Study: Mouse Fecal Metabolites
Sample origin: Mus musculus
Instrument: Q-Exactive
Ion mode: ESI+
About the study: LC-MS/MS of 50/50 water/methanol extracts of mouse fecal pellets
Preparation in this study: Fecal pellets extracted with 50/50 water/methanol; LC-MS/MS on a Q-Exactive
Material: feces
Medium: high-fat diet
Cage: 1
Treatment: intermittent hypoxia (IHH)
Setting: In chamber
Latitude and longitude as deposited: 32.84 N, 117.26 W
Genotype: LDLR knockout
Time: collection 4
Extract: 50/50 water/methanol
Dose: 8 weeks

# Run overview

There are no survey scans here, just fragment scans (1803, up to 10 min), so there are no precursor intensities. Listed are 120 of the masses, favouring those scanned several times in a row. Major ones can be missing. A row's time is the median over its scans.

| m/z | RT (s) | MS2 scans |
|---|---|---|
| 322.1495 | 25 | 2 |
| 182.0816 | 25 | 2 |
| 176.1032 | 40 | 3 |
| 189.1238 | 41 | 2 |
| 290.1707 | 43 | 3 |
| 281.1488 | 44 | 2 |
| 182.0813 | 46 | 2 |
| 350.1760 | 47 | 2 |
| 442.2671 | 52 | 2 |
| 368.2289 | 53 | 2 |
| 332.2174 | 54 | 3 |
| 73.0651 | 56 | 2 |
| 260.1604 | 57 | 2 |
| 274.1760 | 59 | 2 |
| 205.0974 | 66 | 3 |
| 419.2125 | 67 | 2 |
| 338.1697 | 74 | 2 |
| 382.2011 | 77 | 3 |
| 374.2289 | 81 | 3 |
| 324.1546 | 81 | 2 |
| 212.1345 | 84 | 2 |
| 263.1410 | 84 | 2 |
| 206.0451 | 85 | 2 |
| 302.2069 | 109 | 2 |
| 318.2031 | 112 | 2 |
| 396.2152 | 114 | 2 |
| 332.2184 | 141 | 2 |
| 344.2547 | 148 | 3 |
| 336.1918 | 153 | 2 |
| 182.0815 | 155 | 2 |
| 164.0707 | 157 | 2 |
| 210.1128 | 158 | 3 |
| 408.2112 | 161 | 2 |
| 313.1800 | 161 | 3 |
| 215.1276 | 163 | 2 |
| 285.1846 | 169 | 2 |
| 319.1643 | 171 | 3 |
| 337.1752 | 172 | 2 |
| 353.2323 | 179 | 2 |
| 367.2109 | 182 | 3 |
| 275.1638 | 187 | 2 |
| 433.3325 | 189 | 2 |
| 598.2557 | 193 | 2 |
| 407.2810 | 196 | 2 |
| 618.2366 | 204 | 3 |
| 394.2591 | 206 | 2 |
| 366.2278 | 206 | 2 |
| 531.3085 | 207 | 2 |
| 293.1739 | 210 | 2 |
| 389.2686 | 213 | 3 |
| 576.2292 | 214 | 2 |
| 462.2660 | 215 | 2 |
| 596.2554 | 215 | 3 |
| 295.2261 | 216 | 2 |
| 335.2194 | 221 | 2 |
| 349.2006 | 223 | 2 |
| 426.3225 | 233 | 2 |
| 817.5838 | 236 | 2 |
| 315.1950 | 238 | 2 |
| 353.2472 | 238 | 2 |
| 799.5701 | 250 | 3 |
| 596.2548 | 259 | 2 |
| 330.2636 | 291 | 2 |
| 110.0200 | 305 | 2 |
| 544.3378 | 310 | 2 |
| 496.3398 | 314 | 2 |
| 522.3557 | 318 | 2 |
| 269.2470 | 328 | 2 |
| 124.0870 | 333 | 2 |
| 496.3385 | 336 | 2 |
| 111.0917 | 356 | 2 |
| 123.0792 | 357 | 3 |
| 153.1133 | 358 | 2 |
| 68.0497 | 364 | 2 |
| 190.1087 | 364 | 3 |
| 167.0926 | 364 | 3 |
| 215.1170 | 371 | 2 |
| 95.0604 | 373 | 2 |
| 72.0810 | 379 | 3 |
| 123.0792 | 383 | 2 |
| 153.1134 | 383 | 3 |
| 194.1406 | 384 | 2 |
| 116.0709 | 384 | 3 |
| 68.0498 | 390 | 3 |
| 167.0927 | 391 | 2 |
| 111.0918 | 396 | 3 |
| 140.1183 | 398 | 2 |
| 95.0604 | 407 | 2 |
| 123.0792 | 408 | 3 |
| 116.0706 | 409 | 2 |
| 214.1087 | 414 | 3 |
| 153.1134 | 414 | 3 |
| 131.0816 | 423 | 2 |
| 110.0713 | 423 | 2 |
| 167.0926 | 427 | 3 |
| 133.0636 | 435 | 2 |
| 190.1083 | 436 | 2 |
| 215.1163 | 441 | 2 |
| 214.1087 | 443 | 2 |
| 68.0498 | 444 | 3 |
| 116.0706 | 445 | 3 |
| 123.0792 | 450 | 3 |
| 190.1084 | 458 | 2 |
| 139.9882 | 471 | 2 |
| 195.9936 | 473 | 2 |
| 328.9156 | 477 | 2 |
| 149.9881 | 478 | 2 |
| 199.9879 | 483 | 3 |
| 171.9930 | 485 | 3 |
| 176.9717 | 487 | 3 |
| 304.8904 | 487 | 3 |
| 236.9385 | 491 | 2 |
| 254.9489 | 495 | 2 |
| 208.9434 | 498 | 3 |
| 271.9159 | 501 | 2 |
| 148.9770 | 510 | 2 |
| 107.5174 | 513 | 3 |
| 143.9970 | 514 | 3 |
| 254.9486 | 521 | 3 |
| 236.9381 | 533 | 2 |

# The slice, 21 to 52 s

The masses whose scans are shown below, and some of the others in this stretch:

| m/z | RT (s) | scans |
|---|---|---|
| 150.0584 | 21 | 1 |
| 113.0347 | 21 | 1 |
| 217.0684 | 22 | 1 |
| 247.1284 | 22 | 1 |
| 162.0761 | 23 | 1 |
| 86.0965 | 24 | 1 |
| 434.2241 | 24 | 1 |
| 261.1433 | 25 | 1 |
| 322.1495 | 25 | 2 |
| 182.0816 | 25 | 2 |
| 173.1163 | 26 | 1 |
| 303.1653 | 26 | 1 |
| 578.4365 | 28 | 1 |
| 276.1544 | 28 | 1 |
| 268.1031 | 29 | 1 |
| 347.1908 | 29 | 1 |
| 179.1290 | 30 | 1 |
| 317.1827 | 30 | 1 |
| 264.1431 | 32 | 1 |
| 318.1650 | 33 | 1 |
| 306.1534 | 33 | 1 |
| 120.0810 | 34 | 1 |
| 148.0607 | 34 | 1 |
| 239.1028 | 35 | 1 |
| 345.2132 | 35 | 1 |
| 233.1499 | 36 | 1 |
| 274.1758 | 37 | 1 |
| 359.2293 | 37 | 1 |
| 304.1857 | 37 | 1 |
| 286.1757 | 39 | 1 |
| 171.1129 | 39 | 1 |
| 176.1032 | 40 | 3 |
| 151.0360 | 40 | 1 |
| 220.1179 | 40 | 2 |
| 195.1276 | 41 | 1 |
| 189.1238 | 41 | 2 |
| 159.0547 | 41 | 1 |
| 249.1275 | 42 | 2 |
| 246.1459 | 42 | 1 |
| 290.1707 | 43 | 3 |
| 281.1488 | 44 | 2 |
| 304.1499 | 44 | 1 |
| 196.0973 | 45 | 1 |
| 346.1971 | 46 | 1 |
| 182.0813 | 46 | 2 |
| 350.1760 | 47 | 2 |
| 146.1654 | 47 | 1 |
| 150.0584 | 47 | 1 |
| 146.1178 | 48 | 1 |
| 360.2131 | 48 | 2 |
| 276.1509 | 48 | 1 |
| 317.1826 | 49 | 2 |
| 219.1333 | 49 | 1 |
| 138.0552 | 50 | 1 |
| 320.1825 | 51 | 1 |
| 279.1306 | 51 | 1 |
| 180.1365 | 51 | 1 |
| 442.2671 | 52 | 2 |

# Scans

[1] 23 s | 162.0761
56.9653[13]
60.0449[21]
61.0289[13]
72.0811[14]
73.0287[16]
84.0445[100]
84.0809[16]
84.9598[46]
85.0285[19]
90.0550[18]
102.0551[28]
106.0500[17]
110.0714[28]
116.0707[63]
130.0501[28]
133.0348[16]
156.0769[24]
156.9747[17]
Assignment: The ion is C6H12NO4+. Confidence 1.00.
Peaks: 60.0449 = C2H6NO+; 61.0289 = C2H5O2+; 72.0811 = C4H10N+ loss of C2H2O4; 73.0287 = C3H5O2+ loss of C3H7NO2; 84.0445 = C4H6NO+ loss of C2H6O3; 84.0809 = C5H10N+ loss of CH2O4; 85.0285 = C4H5O2+ loss of C2H7NO2; 90.0550 = C3H8NO2+ loss of C3H4O2; 102.0551 = C4H8NO2+ loss of C2H4O2; 106.0500 = C3H8NO3+ loss of C3H4O; 116.0707 = C5H10NO2+ loss of CH2O2; 130.0501 = C5H8NO3+ loss of CH4O
Ranked candidates for C6H11NO4 [M+H]+: Glutamic acid gamma methyl ester, COC(=O)CCC(N)C(=O)O, p=0.26; COC(=O)CCC(O)C(N)=O (in silico), p=0.05; methyl (2S)-5-amino-2-hydroxy-5-oxopentanoate, COC(=O)C(O)CCC(N)=O (in silico), p=0.03; other, p=0.66

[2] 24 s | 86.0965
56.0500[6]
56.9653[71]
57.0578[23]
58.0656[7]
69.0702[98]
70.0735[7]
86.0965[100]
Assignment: The ion is C5H12N+. Confidence 1.00.
Peaks: 56.0500 = C3H6N+ loss of C2H6; 58.0656 = C3H8N+ loss of C2H4; 69.0702 = C5H9+ loss of NH3; 86.0965 = precursor
Ranked candidates: 1-amino-2-methylbutan-2-ol, CCC(C)(O)CN as [M+H-H2O]+, p=0.05; 2-methylbutan-1-imine, CCC(C)C=N as [M+H]+, p=0.05; other, p=0.90

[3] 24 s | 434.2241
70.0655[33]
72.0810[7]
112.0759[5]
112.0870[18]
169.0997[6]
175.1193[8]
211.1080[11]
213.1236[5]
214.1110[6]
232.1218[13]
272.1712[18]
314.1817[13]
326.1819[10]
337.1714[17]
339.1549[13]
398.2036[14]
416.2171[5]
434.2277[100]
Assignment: Ion C17H32N5O8+, likely [M+H]+ of C17H31N5O8; structure open. Confidence 0.96.
Peaks: 70.0655 = C4H8N+; 72.0810 = C4H10N+; 112.0759 = C6H10NO+; 112.0870 = C5H10N3+; 175.1193 = C6H15N4O2+; 211.1080 = C10H15N2O3+; 213.1236 = C10H17N2O3+; 214.1110 = C13H14N2O+•; 232.1218 = C13H16N2O2+•; 272.1712 = C11H22N5O3+; 337.1714 = C12H25N4O7+ loss of C5H7NO; 339.1549 = C16H23N2O6+; 398.2036 = C17H28N5O6+ loss of 2 H2O; 416.2171 = C17H30N5O7+ loss of H2O; 434.2277 = precursor

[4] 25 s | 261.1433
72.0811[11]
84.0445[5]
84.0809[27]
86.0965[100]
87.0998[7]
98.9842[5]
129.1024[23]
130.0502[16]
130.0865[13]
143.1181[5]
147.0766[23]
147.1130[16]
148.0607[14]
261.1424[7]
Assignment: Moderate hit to Leu-Glu, CC(C)CC(N)C(=O)NC(CCC(=O)O)C(=O)O; C11H20N2O5 as [M+H]+. The formula is firmer than the structure.
Peaks: 72.0811 = C4H10N+; 84.0445 = C4H6NO+; 84.0809 = C5H10N+; 86.0965 = C5H12N+; 129.1024 = C6H13N2O+; 130.0502 = C5H8NO3+; 130.0865 = C6H12NO2+; 143.1181 = C7H15N2O+; 147.0766 = C5H11N2O3+; 147.1130 = C6H15N2O2+; 148.0607 = C5H10NO4+; 261.1424 = precursor

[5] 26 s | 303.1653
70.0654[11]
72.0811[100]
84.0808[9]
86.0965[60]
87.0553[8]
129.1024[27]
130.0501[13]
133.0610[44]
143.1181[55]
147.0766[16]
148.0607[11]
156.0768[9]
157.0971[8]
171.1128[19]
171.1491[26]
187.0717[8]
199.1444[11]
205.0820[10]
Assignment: Ion C12H23N4O5+, likely [M+H]+ of C12H22N4O5; structure open. Confidence 0.98.
Peaks: 70.0654 = C4H8N+; 72.0811 = C4H10N+; 84.0808 = C5H10N+; 86.0965 = C5H12N+; 87.0553 = C3H7N2O+; 129.1024 = C6H13N2O+; 130.0501 = C5H8NO3+; 133.0610 = C4H9N2O3+; 143.1181 = C7H15N2O+; 147.0766 = C5H11N2O3+; 148.0607 = C5H10NO4+; 156.0768 = C6H10N3O2+; 157.0971 = C7H13N2O2+; 171.1128 = C8H15N2O2+; 171.1491 = C9H19N2O+; 187.0717 = C7H11N2O4+; 199.1444 = C10H19N2O2+; 205.0820 = C7H13N2O5+ loss of C5H10N2

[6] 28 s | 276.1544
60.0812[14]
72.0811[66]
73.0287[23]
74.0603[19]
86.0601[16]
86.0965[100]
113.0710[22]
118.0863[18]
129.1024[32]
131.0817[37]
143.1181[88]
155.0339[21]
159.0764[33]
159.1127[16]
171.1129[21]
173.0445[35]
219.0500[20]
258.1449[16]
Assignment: Ion C11H22N3O5+, likely [M+H]+ of C11H21N3O5; structure open. Confidence 0.97.
Peaks: 60.0812 = C3H10N+; 72.0811 = C4H10N+; 73.0287 = C3H5O2+; 74.0603 = C3H8NO+; 86.0601 = C4H8NO+; 86.0965 = C5H12N+; 113.0710 = C5H9N2O+; 118.0863 = C5H12NO2+; 129.1024 = C6H13N2O+; 131.0817 = C5H11N2O2+; 143.1181 = C7H15N2O+; 159.0764 = C6H11N2O3+; 159.1127 = C7H15N2O2+; 171.1129 = C8H15N2O2+; 173.0445 = C7H9O5+; 258.1449 = C11H20N3O4+ loss of H2O
Ranked candidates for C11H21N3O5 [M+H]+: Gly-Ile-Ser, CCC(C)C(NC(=O)CN)C(=O)NC(CO)C(=O)O, p=0.08; Gly-Leu-Ser, CC(C)CC(NC(=O)CN)C(=O)NC(CO)C(=O)O, p=0.04; other, p=0.88

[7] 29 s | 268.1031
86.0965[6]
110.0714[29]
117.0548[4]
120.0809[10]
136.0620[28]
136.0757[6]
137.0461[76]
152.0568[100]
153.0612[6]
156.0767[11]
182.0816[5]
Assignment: Ion C10H14N5O4+, likely [M+H]+ of C10H13N5O4; structure open. Confidence 0.98.
Peaks: 110.0714 = C5H8N3+; 117.0548 = C5H9O3+; 120.0809 = C8H10N+; 136.0620 = C5H6N5+; 136.0757 = C8H10NO+; 137.0461 = C5H5N4O+; 152.0568 = C5H6N5O+; 156.0767 = C6H10N3O2+
Ranked candidates for C10H13N5O4 [M+H]+: 2'-Deoxyguanosine, N=c1nc(O)c2ncn(C3CC(O)C(CO)O3)c2[nH]1, p=0.14; other, p=0.86

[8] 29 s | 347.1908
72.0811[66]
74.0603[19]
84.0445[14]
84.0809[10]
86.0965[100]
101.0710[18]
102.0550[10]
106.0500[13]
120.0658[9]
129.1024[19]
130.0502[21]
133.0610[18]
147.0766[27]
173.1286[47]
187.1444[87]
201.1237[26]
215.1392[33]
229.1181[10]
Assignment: Ion C14H27N4O6+, likely [M+H]+ of C14H26N4O6; structure open. Confidence 0.99.
Peaks: 72.0811 = C4H10N+; 74.0603 = C3H8NO+; 84.0445 = C4H6NO+; 84.0809 = C5H10N+; 86.0965 = C5H12N+; 101.0710 = C4H9N2O+; 102.0550 = C4H8NO2+; 106.0500 = C3H8NO3+; 120.0658 = C4H10NO3+; 129.1024 = C6H13N2O+; 130.0502 = C5H8NO3+; 133.0610 = C4H9N2O3+; 147.0766 = C5H11N2O3+; 173.1286 = C8H17N2O2+; 187.1444 = C9H19N2O2+; 201.1237 = C9H17N2O3+; 215.1392 = C10H19N2O3+; 229.1181 = C10H17N2O4+

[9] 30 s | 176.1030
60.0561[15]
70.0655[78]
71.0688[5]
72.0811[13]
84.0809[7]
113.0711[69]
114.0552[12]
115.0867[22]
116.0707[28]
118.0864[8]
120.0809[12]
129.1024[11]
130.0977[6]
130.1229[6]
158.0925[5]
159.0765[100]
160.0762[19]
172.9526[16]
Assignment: Tentative: Citrulline (C6H13N3O3, [M+H]+), C(N)(CCCNC(N)=O)C(=O)O, or a close isomer.
Peaks: 70.0655 = C4H8N+; 113.0711 = C5H9N2O+ loss of CH5NO2; 114.0552 = C5H8NO2+ loss of CH6N2O; 115.0867 = C5H11N2O+ loss of CH3NO2; 116.0707 = C5H10NO2+ loss of CH4N2O; 130.0977 = C5H12N3O+ loss of CH2O2; 159.0765 = C6H11N2O3+ loss of NH3

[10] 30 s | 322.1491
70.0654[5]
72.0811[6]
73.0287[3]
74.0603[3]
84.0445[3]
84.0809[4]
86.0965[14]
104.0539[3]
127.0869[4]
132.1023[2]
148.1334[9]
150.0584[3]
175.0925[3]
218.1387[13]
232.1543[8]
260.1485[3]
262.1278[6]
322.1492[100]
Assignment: Best ion formula, uncertain: C13H24NO8+. Confidence 0.76.
Peaks: 70.0654 = C4H8N+; 72.0811 = C4H10N+; 73.0287 = C3H5O2+; 74.0603 = C3H8NO+; 84.0445 = C4H6NO+; 84.0809 = C5H10N+; 86.0965 = C5H12N+; 132.1023 = C6H14NO2+; 148.1334 = C7H18NO2+; 218.1387 = C10H20NO4+; 232.1543 = C11H22NO4+ loss of C2H2O4; 260.1485 = C12H22NO5+ loss of CH2O3; 262.1278 = C11H20NO6+ loss of C2H4O2; 322.1492 = precursor

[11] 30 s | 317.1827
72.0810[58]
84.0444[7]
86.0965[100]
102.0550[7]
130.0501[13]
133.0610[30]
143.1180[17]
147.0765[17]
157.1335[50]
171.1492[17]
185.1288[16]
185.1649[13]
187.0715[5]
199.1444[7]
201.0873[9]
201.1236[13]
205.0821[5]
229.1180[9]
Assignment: Ion C13H25N4O5+, likely [M+H]+ of C13H24N4O5; structure open. Confidence 1.00.
Peaks: 72.0810 = C4H10N+; 84.0444 = C4H6NO+; 86.0965 = C5H12N+; 102.0550 = C4H8NO2+; 130.0501 = C5H8NO3+; 133.0610 = C4H9N2O3+; 143.1180 = C7H15N2O+; 147.0765 = C5H11N2O3+; 157.1335 = C8H17N2O+; 171.1492 = C9H19N2O+; 185.1288 = C9H17N2O2+; 185.1649 = C10H21N2O+; 187.0715 = C7H11N2O4+; 199.1444 = C10H19N2O2+; 201.0873 = C8H13N2O4+; 201.1236 = C9H17N2O3+; 205.0821 = C7H13N2O5+; 229.1180 = C10H17N2O4+ loss of C3H8N2O

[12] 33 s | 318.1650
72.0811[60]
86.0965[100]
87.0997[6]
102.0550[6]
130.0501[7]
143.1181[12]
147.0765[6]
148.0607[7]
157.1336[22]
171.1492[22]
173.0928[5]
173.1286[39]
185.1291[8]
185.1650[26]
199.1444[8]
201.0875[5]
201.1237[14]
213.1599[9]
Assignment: Ion C13H24N3O6+, likely [M+H]+ of C13H23N3O6; structure open. Confidence 1.00.
Peaks: 72.0811 = C4H10N+; 86.0965 = C5H12N+; 102.0550 = C4H8NO2+; 130.0501 = C5H8NO3+; 143.1181 = C7H15N2O+; 147.0765 = C5H11N2O3+; 148.0607 = C5H10NO4+; 157.1336 = C8H17N2O+; 171.1492 = C9H19N2O+; 173.0928 = C7H13N2O3+; 173.1286 = C8H17N2O2+; 185.1291 = C9H17N2O2+; 185.1650 = C10H21N2O+; 199.1444 = C10H19N2O2+; 201.0875 = C8H13N2O4+; 201.1237 = C9H17N2O3+; 213.1599 = C11H21N2O2+

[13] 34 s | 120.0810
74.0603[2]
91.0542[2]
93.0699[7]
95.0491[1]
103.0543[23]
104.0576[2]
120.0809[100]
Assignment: The ion is C8H10N+. Confidence 1.00.
Peaks: 91.0542 = C7H7+ loss of CH3N; 93.0699 = C7H9+ loss of HCN; 103.0543 = C8H7+ loss of NH3; 120.0809 = precursor

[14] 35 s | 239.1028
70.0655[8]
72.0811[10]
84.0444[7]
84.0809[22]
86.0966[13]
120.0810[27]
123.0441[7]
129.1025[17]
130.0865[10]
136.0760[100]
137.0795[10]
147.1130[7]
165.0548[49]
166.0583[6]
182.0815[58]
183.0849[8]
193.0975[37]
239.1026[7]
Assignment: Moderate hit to Gly-Tyr, NCC(=O)NC(Cc1ccc(O)cc1)C(=O)O; C11H14N2O4 as [M+H]+. The formula is firmer than the structure.
Peaks: 70.0655 = C4H8N+; 72.0811 = C4H10N+; 84.0809 = C5H10N+; 86.0966 = C5H12N+; 120.0810 = C8H10N+; 123.0441 = C7H7O2+; 130.0865 = C6H12NO2+; 136.0760 = C8H10NO+; 165.0548 = C9H9O3+ loss of C2H6N2O; 182.0815 = C9H12NO3+ loss of C2H3NO; 193.0975 = C10H13N2O2+ loss of CH2O2; 239.1026 = precursor

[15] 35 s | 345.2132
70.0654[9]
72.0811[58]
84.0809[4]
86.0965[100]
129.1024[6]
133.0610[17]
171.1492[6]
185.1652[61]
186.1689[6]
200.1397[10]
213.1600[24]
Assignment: Ion C15H29N4O5+, likely [M+H]+ of C15H28N4O5; structure open. Confidence 0.96. Class: Polypeptides.
Peaks: 70.0654 = C4H8N+; 72.0811 = C4H10N+; 84.0809 = C5H10N+; 86.0965 = C5H12N+; 129.1024 = C6H13N2O+; 133.0610 = C4H9N2O3+; 171.1492 = C9H19N2O+; 185.1652 = C10H21N2O+; 200.1397 = C9H18N3O2+; 213.1600 = C11H21N2O2+

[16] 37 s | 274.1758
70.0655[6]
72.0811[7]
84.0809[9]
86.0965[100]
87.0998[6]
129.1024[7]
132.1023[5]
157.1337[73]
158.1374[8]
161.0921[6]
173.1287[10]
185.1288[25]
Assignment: Ion C12H24N3O4+, likely [M+H]+ of C12H23N3O4; structure open. Confidence 0.98.
Peaks: 70.0655 = C4H8N+; 72.0811 = C4H10N+; 84.0809 = C5H10N+; 86.0965 = C5H12N+; 129.1024 = C6H13N2O+; 132.1023 = C6H14NO2+; 157.1337 = C8H17N2O+; 161.0921 = C6H13N2O3+; 173.1287 = C8H17N2O2+; 185.1288 = C9H17N2O2+ loss of C3H7NO2
Ranked candidates for C12H23N3O4 [M+H]+: Ile-Ala-Ala, CCC(C)C(N)C(=O)NC(C)C(=O)NC(C)C(=O)O, p=0.15; Leu-Ala-Ala, CC(C)CC(N)C(=O)NC(C)C(=O)NC(C)C(=O)O, p=0.11; other, p=0.74

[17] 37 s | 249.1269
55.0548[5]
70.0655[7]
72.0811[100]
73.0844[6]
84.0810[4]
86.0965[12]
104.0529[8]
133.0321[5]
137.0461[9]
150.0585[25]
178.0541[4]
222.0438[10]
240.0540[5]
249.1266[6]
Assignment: C10H20N2O3S, [M+H]+: CSCCC(NC(=O)C(N)C(C)C)C(=O)O or an isomer (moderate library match).
Peaks: 55.0548 = C4H7+; 70.0655 = C4H8N+; 72.0811 = C4H10N+; 84.0810 = C5H10N+; 86.0965 = C5H12N+; 104.0529 = C4H10NS+; 133.0321 = C5H9O2S+; 150.0585 = C5H12NO2S+ loss of C5H9NO; 249.1266 = precursor

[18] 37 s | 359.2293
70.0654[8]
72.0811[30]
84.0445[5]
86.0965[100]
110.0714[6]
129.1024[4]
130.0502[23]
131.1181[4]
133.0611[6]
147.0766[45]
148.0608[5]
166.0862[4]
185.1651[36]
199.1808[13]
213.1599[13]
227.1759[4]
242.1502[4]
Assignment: Ion C16H31N4O5+, likely [M+H]+ of C16H30N4O5; structure open. Confidence 0.98.
Peaks: 70.0654 = C4H8N+; 72.0811 = C4H10N+; 84.0445 = C4H6NO+; 86.0965 = C5H12N+; 110.0714 = C5H8N3+; 129.1024 = C6H13N2O+; 130.0502 = C5H8NO3+; 131.1181 = C6H15N2O+; 133.0611 = C4H9N2O3+; 147.0766 = C5H11N2O3+; 148.0608 = C5H10NO4+; 166.0862 = C9H12NO2+; 185.1651 = C10H21N2O+; 199.1808 = C11H23N2O+; 213.1599 = C11H21N2O2+; 227.1759 = C12H23N2O2+; 242.1502 = C11H20N3O3+

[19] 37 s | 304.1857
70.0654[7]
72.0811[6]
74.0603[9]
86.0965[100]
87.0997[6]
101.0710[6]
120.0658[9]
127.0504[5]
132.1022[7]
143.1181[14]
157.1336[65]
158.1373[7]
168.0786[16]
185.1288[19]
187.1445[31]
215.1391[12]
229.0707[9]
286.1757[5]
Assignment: Ion C13H26N3O5+, likely [M+H]+ of C13H25N3O5; structure open. Confidence 0.98.
Peaks: 70.0654 = C4H8N+; 72.0811 = C4H10N+; 74.0603 = C3H8NO+; 86.0965 = C5H12N+; 101.0710 = C4H9N2O+; 120.0658 = C4H10NO3+; 127.0504 = C5H7N2O2+; 132.1022 = C6H14NO2+; 143.1181 = C7H15N2O+; 157.1336 = C8H17N2O+; 168.0786 = C9H12O3+•; 185.1288 = C9H17N2O2+; 187.1445 = C9H19N2O2+; 215.1391 = C10H19N2O3+ loss of C3H7NO2; 286.1757 = C13H24N3O4+ loss of H2O
Ranked candidates for C13H25N3O5 [M+H]+: Ile-Ala-Thr, CCC(C)C(N)C(=O)NC(C)C(=O)NC(C(=O)O)C(C)O, p=0.24; Leu-Ala-Thr, CC(C)CC(N)C(=O)NC(C)C(=O)NC(C(=O)O)C(C)O, p=0.06; other, p=0.70

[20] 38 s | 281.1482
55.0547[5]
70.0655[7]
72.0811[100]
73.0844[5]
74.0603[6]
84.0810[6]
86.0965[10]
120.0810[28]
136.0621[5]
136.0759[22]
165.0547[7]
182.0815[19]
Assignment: Formula C14H20N2O4, ion [M+H]+. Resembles Val-Tyr (CC(C)C(N)C(=O)NC(Cc1ccc(O)cc1)C(=O)O) but not peak for peak; possibly an isomer.
Peaks: 55.0547 = C4H7+; 72.0811 = C4H10N+; 136.0759 = C8H10NO+; 165.0547 = C9H9O3+; 182.0815 = C9H12NO3+ loss of C5H9NO

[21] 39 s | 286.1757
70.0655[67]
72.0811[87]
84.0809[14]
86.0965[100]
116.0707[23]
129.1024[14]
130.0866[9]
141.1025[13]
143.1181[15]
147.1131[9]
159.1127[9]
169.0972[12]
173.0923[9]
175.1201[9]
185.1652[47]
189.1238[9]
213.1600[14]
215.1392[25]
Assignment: Comes out with scan 19, and together they fit one molecule, C13H25N3O5, as [M+H]+ there and [M+H-H2O]+ here. So this ion is probably C13H24N3O4+.
Peaks: 70.0655 = C4H8N+; 72.0811 = C4H10N+; 84.0809 = C5H10N+; 86.0965 = C5H12N+; 116.0707 = C5H10NO2+; 129.1024 = C6H13N2O+; 130.0866 = C6H12NO2+; 141.1025 = C7H13N2O+; 143.1181 = C7H15N2O+; 147.1131 = C6H15N2O2+; 159.1127 = C7H15N2O2+; 169.0972 = C8H13N2O2+; 173.0923 = C7H13N2O3+; 185.1652 = C10H21N2O+; 189.1238 = C8H17N2O3+ loss of C5H7NO; 213.1600 = C11H21N2O2+ loss of C2H3NO2; 215.1392 = C10H19N2O3+ loss of C3H5NO

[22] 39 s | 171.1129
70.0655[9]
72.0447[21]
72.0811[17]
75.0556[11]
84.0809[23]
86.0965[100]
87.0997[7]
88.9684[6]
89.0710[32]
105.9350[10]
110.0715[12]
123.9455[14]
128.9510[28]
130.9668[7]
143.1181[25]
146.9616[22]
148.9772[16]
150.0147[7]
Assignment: The ion is C8H15N2O2+. Confidence 1.00.
Peaks: 70.0655 = C4H8N+; 72.0447 = C3H6NO+ loss of C5H9NO; 72.0811 = C4H10N+ loss of C4H5NO2; 75.0556 = C2H7N2O+ loss of C6H8O; 84.0809 = C5H10N+ loss of C3H5NO2; 86.0965 = C5H12N+ loss of C3H3NO2; 89.0710 = C3H9N2O+ loss of C5H6O; 143.1181 = C7H15N2O+ loss of CO
Ranked candidates: Gly-Ile, CCC(C)C(NC(=O)CN)C(=O)O as [M+H-H2O]+, p=0.12; 3-(2-methylpropyl)piperazine-2,5-dione, CC(C)CC1NC(=O)CNC1=O as [M+H]+, p=0.08; 2-methyl-5-propan-2-yl-2,5-dihydropyrazine-3,6-diol, CC1N=C(O)C(C(C)C)N=C1O as [M+H]+, p=0.04; CCC(C)C1NC(=O)CNC1=O as [M+H]+, p=0.04; other, p=0.72

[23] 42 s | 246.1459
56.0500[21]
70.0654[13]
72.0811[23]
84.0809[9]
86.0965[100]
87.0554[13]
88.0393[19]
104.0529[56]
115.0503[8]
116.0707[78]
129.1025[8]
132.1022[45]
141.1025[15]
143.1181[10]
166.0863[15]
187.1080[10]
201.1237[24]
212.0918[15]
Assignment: Ion C10H20N3O4+, likely [M+H]+ of C10H19N3O4; structure open. Confidence 0.97. Class: Carboxylic acids and derivatives.
Peaks: 56.0500 = C3H6N+; 70.0654 = C4H8N+; 72.0811 = C4H10N+; 84.0809 = C5H10N+; 86.0965 = C5H12N+; 87.0554 = C3H7N2O+; 88.0393 = C3H6NO2+; 115.0503 = C4H7N2O2+; 116.0707 = C5H10NO2+; 129.1025 = C6H13N2O+; 132.1022 = C6H14NO2+; 141.1025 = C7H13N2O+; 143.1181 = C7H15N2O+; 166.0863 = C9H12NO2+; 187.1080 = C8H15N2O3+ loss of C2H5NO; 201.1237 = C9H17N2O3+ loss of CH3NO
Ranked candidates for C10H19N3O4 [M+H]+: Asparaginyl-Isoleucine, CCC(C)C(NC(=O)C(N)CC(N)=O)C(=O)O, p=0.07; Asn-Leu, CC(C)CC(NC(=O)C(N)CC(N)=O)C(=O)O, p=0.05; other, p=0.88

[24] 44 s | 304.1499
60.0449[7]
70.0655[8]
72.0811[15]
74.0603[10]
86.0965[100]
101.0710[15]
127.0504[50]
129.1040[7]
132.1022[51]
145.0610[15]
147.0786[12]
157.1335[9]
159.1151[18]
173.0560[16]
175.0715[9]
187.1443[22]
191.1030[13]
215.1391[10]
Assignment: Ion C12H22N3O6+, likely [M+H]+ of C12H21N3O6; structure open. Confidence 0.95.
Peaks: 60.0449 = C2H6NO+; 70.0655 = C4H8N+; 72.0811 = C4H10N+; 74.0603 = C3H8NO+; 86.0965 = C5H12N+; 101.0710 = C4H9N2O+; 127.0504 = C5H7N2O2+; 132.1022 = C6H14NO2+; 145.0610 = C5H9N2O3+; 147.0786 = C8H9N3+•; 157.1335 = C8H17N2O+; 173.0560 = C6H9N2O4+; 175.0715 = C6H11N2O4+; 187.1443 = C9H19N2O2+; 191.1030 = C7H15N2O4+; 215.1391 = C10H19N2O3+ loss of C2H3NO3
Ranked candidates for C12H21N3O6 [M+H]+: Gly-Asp-Leu, CC(C)CC(NC(=O)C(CC(=O)O)NC(=O)CN)C(=O)O, p=0.11; Gly-Asp-Ile, CCC(C)C(NC(=O)C(CC(=O)O)NC(=O)CN)C(=O)O, p=0.11; other, p=0.78

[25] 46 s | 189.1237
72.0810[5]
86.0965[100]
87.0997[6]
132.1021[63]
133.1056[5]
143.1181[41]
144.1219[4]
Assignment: The ion is C8H17N2O3+. Confidence 1.00.
Peaks: 72.0810 = C4H10N+; 86.0965 = C5H12N+; 132.1021 = C6H14NO2+ loss of C2H3NO; 143.1181 = C7H15N2O+ loss of CH2O2

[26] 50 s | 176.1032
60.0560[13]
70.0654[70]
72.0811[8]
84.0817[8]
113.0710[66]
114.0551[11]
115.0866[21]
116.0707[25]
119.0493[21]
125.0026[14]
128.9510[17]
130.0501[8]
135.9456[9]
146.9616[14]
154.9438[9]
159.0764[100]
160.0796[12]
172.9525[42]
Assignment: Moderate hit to Citrulline, NC(=O)NCCCC(N)C(=O)O; C6H13N3O3 as [M+H]+. The formula is firmer than the structure.
Peaks: 70.0654 = C4H8N+; 113.0710 = C5H9N2O+ loss of CH5NO2; 114.0551 = C5H8NO2+ loss of CH6N2O; 115.0866 = C5H11N2O+ loss of CH3NO2; 116.0707 = C5H10NO2+ loss of CH4N2O; 159.0764 = C6H11N2O3+ loss of NH3

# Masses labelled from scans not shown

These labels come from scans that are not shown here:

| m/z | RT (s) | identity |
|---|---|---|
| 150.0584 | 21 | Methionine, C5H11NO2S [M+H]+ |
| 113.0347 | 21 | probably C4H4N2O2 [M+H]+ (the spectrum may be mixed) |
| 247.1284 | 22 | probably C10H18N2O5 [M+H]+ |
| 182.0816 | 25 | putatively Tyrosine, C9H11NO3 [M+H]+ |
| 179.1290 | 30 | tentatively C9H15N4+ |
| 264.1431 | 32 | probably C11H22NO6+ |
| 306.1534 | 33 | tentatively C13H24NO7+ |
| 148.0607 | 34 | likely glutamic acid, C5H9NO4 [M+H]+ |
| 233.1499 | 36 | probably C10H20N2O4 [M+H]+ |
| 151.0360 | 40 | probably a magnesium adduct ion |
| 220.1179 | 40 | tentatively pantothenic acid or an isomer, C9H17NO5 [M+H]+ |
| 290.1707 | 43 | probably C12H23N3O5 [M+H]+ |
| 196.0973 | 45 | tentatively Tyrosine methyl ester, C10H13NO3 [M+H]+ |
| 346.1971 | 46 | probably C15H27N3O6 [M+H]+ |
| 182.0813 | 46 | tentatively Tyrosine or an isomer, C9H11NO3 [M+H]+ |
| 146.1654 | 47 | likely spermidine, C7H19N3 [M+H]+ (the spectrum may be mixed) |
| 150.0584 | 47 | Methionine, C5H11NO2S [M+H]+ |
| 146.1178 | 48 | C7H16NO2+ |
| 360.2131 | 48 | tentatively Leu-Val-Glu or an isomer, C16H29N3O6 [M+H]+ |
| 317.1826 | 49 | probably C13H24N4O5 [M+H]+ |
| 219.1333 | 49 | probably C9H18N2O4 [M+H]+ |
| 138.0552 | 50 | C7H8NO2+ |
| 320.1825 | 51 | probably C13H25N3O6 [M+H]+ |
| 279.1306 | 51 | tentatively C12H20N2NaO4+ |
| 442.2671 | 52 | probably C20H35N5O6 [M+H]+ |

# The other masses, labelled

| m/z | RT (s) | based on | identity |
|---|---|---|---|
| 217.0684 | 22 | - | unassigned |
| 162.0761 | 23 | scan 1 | C6H12NO4+ |
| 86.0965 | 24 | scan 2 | C5H12N+ |
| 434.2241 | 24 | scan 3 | probably C17H31N5O8 [M+H]+ |
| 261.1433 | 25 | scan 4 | tentatively Leu-Glu or an isomer, C11H20N2O5 [M+H]+ |
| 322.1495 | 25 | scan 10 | tentatively C13H24NO8+ |
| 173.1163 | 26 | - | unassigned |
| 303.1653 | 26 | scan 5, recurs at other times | probably C12H22N4O5 [M+H]+ (perhaps background, or a peak's tail) |
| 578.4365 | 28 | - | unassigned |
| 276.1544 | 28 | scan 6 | probably C11H21N3O5 [M+H]+ |
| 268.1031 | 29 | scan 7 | probably C10H13N5O4 [M+H]+ |
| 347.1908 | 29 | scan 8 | probably C14H26N4O6 [M+H]+ |
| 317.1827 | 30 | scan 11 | probably C13H24N4O5 [M+H]+ |
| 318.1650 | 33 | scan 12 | probably C13H23N3O6 [M+H]+ |
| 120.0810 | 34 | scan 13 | C8H10N+ |
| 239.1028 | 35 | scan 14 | tentatively Gly-Tyr or an isomer, C11H14N2O4 [M+H]+ |
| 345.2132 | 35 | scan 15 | probably C15H28N4O5 [M+H]+ |
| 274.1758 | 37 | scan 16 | probably C12H23N3O4 [M+H]+ |
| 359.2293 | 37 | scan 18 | probably C16H30N4O5 [M+H]+ |
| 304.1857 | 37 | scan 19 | probably C13H25N3O5 [M+H]+ |
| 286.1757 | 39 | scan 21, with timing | probably [M+H-H2O]+ of the molecule that gives 304.1857 (C13H25N3O5) |
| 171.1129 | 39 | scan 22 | C8H15N2O2+ |
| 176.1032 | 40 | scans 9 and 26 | tentatively Citrulline or an isomer, C6H13N3O3 [M+H]+ |
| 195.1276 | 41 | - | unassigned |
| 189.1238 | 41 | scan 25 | C8H17N2O3+ |
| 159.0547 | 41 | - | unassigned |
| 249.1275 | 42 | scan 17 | tentatively CSCCC(NC(=O)C(N)C(C)C)C(=O)O or an isomer, C10H20N2O3S [M+H]+ |
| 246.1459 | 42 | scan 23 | probably C10H19N3O4 [M+H]+ |
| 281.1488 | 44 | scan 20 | tentatively Val-Tyr or an isomer, C14H20N2O4 [M+H]+ |
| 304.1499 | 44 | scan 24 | probably C12H21N3O6 [M+H]+ |
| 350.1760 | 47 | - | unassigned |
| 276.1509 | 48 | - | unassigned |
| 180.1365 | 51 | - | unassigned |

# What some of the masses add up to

- At 37 s, 2 masses probably come from one molecule, C13H25N3O5: 304.1857 [M+H]+ and 286.1757 [M+H-H2O]+.